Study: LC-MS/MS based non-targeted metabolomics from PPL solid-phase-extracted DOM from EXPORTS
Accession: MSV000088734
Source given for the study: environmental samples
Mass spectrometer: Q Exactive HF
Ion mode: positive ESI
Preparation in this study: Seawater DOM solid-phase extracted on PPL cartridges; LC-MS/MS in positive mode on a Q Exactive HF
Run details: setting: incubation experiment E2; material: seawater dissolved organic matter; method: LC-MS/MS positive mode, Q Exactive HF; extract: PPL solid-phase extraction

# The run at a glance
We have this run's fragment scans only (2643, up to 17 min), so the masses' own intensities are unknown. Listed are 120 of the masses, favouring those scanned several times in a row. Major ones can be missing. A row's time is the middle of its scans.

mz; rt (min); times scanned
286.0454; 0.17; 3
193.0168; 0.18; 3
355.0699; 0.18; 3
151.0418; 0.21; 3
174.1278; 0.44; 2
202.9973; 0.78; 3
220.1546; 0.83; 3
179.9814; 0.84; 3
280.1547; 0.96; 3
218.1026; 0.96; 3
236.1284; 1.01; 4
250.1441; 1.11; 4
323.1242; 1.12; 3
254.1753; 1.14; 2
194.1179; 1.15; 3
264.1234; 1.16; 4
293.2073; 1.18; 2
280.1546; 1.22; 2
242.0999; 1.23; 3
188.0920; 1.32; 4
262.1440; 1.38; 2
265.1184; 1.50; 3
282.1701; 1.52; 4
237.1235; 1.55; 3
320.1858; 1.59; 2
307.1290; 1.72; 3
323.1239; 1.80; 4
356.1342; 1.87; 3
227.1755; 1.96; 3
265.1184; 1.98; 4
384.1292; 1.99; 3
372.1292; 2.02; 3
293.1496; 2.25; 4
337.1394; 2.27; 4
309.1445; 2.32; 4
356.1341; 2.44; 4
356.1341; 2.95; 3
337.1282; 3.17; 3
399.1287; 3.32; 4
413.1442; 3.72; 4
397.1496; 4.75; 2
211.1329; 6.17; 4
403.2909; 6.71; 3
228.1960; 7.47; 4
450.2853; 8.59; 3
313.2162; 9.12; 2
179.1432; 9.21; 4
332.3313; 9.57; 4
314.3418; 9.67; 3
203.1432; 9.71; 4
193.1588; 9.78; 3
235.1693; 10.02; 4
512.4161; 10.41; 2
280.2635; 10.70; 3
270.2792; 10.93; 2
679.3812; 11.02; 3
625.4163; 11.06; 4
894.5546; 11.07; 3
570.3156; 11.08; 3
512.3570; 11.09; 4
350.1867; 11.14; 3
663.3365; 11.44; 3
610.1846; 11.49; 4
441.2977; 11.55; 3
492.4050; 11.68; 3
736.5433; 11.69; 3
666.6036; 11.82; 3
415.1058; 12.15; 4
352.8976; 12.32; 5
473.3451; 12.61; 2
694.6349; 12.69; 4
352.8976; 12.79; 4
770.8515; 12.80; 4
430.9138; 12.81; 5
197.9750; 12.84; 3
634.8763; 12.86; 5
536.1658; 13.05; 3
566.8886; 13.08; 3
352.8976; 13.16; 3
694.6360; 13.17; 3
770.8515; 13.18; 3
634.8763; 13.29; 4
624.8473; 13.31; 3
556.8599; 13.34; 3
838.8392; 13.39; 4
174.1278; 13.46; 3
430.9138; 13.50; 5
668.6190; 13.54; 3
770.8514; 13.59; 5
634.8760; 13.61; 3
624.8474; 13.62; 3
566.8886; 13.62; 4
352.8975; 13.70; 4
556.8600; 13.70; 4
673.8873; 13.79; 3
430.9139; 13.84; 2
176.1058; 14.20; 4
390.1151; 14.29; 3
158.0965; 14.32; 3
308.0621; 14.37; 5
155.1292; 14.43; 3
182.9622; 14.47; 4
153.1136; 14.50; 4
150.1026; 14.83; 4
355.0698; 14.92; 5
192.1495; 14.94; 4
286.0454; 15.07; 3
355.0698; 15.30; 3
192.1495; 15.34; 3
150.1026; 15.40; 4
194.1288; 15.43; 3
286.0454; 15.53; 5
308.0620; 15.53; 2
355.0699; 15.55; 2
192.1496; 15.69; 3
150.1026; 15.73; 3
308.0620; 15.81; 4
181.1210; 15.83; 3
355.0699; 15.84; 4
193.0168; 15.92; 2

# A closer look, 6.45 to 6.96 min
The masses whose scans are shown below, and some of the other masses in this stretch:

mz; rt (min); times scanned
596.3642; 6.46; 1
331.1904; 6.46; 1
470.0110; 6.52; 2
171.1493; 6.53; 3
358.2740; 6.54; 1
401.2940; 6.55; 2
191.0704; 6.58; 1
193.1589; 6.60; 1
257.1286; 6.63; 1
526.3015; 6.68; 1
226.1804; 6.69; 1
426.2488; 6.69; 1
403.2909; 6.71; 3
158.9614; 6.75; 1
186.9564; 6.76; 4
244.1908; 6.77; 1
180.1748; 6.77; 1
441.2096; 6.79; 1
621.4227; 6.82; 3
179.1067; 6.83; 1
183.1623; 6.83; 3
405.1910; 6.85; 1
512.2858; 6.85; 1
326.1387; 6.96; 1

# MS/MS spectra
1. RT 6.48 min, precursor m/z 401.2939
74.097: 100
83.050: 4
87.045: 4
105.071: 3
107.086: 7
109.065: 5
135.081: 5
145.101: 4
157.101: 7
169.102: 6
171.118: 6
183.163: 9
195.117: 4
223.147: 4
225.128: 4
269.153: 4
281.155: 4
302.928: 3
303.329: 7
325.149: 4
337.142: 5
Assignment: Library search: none. No confident formula. By mass alone: 169.102 C13H13+, 157.101 C12H13+, 135.081 C9H11O+, 107.086 C8H11+, 74.097 C4H12N+.

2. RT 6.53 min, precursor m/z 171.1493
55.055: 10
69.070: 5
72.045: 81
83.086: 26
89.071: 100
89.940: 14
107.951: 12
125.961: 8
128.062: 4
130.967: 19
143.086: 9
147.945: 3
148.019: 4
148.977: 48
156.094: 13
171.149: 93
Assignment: Ion C9H19N2O+, likely [M+H]+ of C9H18N2O; structure open. (p = 0.88).
Annotated peaks: 171.149: C9H19N2O+ precursor; 89.071: C3H9N2O+ loss of C6H10; 83.086: C6H11+ loss of C3H8N2O; 72.045: C3H6NO+ loss of C6H13N; 69.070: C5H9+; 55.055: C4H7+
Possible structures for C9H18N2O [M+H]+ (probability): 3-Cyclohexyl-1,1-dimethylurea, CN(C)C(=O)NC1CCCCC1: 0.49; none of these: 0.51

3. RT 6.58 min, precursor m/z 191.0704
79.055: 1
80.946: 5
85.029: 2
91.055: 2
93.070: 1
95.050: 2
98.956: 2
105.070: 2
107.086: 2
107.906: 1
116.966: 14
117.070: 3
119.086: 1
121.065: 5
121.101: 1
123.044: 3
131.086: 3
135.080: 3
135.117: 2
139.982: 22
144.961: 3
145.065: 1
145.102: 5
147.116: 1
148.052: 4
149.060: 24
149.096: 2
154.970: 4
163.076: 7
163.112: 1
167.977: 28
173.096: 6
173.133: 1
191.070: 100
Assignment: Ion formula probably C11H11O3+. The call may need more than this one scan.

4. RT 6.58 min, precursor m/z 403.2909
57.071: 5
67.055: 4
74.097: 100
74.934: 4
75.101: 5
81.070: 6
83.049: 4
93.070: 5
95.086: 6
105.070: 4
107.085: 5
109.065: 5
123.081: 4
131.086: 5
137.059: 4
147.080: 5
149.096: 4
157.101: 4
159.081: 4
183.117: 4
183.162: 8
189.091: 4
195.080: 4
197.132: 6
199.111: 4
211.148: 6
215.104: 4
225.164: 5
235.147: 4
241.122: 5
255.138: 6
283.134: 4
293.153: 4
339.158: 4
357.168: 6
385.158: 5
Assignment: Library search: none. No confident formula. By mass alone: 109.065 C7H9O+, 107.085 C8H11+, 95.086 C7H11+, 93.070 C7H9+, 81.070 C6H9+, 74.097 C4H12N+.

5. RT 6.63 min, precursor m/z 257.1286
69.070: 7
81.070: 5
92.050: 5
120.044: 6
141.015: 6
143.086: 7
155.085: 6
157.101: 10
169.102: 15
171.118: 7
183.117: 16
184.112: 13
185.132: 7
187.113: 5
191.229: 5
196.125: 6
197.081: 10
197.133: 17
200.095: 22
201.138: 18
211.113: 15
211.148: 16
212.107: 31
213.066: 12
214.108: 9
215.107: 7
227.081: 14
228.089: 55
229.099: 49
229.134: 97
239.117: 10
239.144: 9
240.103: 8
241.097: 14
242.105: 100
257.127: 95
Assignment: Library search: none. No confident formula. Mass differences fit CO to 229.134, C2H4 to 229.099, CH3NO to 212.107. By mass alone: 169.102 C13H13+, 157.101 C12H13+, 143.086 C11H11+, 120.044 C7H6NO+, 92.050 C6H6N+, 69.070 C5H9+.

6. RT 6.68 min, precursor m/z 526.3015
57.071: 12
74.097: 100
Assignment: Ion formula probably C27H44NO9+. This ion alone may not settle the call. (p = 0.55).
Annotated peaks: 74.097: C4H12N+; 57.071: C4H9+

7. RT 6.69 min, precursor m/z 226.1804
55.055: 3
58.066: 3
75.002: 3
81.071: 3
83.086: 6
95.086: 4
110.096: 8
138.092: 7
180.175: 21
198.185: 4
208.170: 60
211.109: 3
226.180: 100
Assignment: Ion C13H24NO2+, likely [M+H]+ of C13H23NO2; structure open. (p = 0.86).
Annotated peaks: 226.180: C13H24NO2+ precursor; 208.170: C13H22NO+ loss of H2O; 198.185: C12H24NO+ loss of CO; 180.175: C12H22N+ loss of CH2O2; 138.092: C8H12NO+ loss of C5H12O; 110.096: C7H12N+; 95.086: C7H11+; 83.086: C6H11+; 81.071: C6H9+; 58.066: C3H8N+; 55.055: C4H7+

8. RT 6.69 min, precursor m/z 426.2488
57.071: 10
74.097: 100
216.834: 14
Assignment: Ion formula probably C22H36NO7+. This ion alone may not settle the call. (p = 0.78).
Annotated peaks: 74.097: C4H12N+; 57.071: C4H9+

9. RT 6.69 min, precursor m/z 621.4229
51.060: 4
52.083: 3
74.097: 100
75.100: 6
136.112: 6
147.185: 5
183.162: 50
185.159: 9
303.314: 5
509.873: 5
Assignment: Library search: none. No confident formula. By mass alone: 136.112 C9H14N+, 74.097 C4H12N+.

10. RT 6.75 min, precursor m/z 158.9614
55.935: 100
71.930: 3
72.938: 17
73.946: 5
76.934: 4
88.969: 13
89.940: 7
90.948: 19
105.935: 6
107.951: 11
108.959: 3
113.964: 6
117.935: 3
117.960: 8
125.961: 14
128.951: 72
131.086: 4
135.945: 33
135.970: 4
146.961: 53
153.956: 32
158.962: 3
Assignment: Likely salt cluster ion. (p = 0.80)

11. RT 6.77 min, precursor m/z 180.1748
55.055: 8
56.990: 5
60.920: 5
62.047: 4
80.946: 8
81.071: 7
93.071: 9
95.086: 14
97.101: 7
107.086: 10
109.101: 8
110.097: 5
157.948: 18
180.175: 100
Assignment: Ion C12H22N+, likely [M+H]+ of C12H21N; structure open. (p = 0.89).
Annotated peaks: 180.175: C12H22N+ precursor; 110.097: C7H12N+ loss of C5H10; 109.101: C8H13+ loss of C4H9N; 107.086: C8H11+ loss of C4H11N; 97.101: C7H13+ loss of C5H9N; 95.086: C7H11+ loss of C5H11N; 93.071: C7H9+ loss of C5H13N; 81.071: C6H9+ loss of C6H13N; 55.055: C4H7+
Possible structures for C12H21N [M+H]+ (probability): rimantadine, CC(N)C12CC3CC(CC(C3)C1)C2: 0.30; 7-azadispiro[3.0.45.44]tridecane, C1CCC2(CCNC2)C2(C1)CCC2: 0.12; 2-cyclohexylidenecyclohexan-1-amine, NC1CCCCC1=C1CCCCC1: 0.10; none of these: 0.48

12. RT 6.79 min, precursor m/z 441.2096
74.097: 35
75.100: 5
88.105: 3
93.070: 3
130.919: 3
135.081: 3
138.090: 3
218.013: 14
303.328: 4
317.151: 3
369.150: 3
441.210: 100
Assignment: The ion is C20H34NaO9+. This ion alone may not settle the call.

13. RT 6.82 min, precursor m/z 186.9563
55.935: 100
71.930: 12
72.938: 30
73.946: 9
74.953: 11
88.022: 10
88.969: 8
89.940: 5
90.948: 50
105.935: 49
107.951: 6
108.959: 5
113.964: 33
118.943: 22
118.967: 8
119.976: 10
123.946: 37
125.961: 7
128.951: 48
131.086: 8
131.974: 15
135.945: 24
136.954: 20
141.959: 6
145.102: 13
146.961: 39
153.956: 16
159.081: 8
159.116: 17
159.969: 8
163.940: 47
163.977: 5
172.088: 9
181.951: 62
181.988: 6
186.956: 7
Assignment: Likely inorganic or metal-containing ion. (p = 0.80)

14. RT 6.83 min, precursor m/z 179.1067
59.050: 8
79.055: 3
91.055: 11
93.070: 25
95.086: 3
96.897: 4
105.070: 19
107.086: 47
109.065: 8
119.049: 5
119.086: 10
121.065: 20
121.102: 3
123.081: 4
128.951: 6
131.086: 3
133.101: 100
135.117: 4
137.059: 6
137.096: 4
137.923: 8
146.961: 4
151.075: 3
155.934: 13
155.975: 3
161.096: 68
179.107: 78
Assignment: Ion C11H15O2+, likely [M+H]+ of C11H14O2; structure open. (p = 0.77).
Annotated peaks: 179.107: C11H15O2+ precursor; 161.096: C11H13O+ loss of H2O; 137.059: C8H9O2+ loss of C3H6; 135.117: C10H15+ loss of CO2; 133.101: C10H13+ loss of CH2O2; 123.081: C8H11O+ loss of C3H4O; 121.065: C8H9O+ loss of C3H6O; 119.086: C9H11+ loss of C2H4O2; 119.049: C8H7O+ loss of C3H8O; 109.065: C7H9O+ loss of C4H6O; 107.086: C8H11+ loss of C3H4O2; 105.070: C8H9+ loss of C3H6O2; 93.070: C7H9+ loss of C4H6O2; 91.055: C7H7+ loss of C4H8O2; 59.050: C3H7O+

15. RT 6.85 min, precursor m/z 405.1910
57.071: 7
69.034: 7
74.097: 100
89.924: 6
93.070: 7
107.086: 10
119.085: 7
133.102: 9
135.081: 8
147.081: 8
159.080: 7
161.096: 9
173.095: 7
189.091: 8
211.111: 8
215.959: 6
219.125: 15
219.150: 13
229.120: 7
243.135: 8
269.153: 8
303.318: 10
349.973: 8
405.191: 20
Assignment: The ion is C22H29O7+. A better scan would help confirm this. Much of the strong signal is not assigned to this ion.

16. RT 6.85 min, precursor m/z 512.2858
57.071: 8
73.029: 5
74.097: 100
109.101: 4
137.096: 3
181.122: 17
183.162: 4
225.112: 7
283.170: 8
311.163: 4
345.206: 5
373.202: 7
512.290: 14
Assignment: Ion formula probably C26H42NO9+. This ion alone may not settle the call. (p = 0.86).
Annotated peaks: 512.290: C26H42NO9+ precursor; 225.112: C12H17O4+; 181.122: C11H17O2+; 109.101: C8H13+; 74.097: C4H12N+; 73.029: C3H5O2+; 57.071: C4H9+

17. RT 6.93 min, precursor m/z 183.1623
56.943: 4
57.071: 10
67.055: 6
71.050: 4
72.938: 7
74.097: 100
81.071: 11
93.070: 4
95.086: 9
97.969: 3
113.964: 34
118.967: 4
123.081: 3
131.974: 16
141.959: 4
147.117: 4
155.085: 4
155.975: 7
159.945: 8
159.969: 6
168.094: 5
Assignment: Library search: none. No confident formula. By mass alone: 74.097 C4H12N+.

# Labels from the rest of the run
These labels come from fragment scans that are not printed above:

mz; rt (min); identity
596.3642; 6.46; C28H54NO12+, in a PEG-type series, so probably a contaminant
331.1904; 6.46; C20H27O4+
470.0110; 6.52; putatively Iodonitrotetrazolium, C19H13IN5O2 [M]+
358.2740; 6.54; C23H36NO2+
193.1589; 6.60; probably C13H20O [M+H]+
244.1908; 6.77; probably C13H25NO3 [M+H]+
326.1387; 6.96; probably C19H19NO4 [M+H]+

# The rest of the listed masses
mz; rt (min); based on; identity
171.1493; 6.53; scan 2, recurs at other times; probably C9H18N2O [M+H]+ (perhaps background, or a peak's tail)
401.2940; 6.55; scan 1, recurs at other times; unlabelled (perhaps background, or a peak's tail)
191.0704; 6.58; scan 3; tentatively C11H11O3+
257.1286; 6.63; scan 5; unlabelled
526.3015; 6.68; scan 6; tentatively C27H44NO9+
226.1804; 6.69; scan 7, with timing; probably [M+H-H2O]+ of the molecule that gives 244.1908 (C13H25NO3)
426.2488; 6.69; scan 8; tentatively C22H36NO7+
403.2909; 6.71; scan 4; unlabelled
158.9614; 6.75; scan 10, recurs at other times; probably a salt cluster ion (perhaps background, or a peak's tail)
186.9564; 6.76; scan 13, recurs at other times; probably an inorganic or metal-containing ion (perhaps background, or a peak's tail)
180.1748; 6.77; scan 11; probably C12H21N [M+H]+
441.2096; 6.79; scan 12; probably C20H34NaO9+
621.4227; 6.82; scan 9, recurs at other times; unlabelled (perhaps background, or a peak's tail)
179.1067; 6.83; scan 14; probably C11H14O2 [M+H]+
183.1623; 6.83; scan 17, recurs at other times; unlabelled (perhaps background, or a peak's tail)
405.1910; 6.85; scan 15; probably C22H29O7+ (the spectrum may be mixed)
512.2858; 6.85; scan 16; tentatively C26H42NO9+

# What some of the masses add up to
- At 6.77 min, 2 masses probably come from one molecule, C13H25NO3: 244.1908 [M+H]+ and 226.1804 [M+H-H2O]+.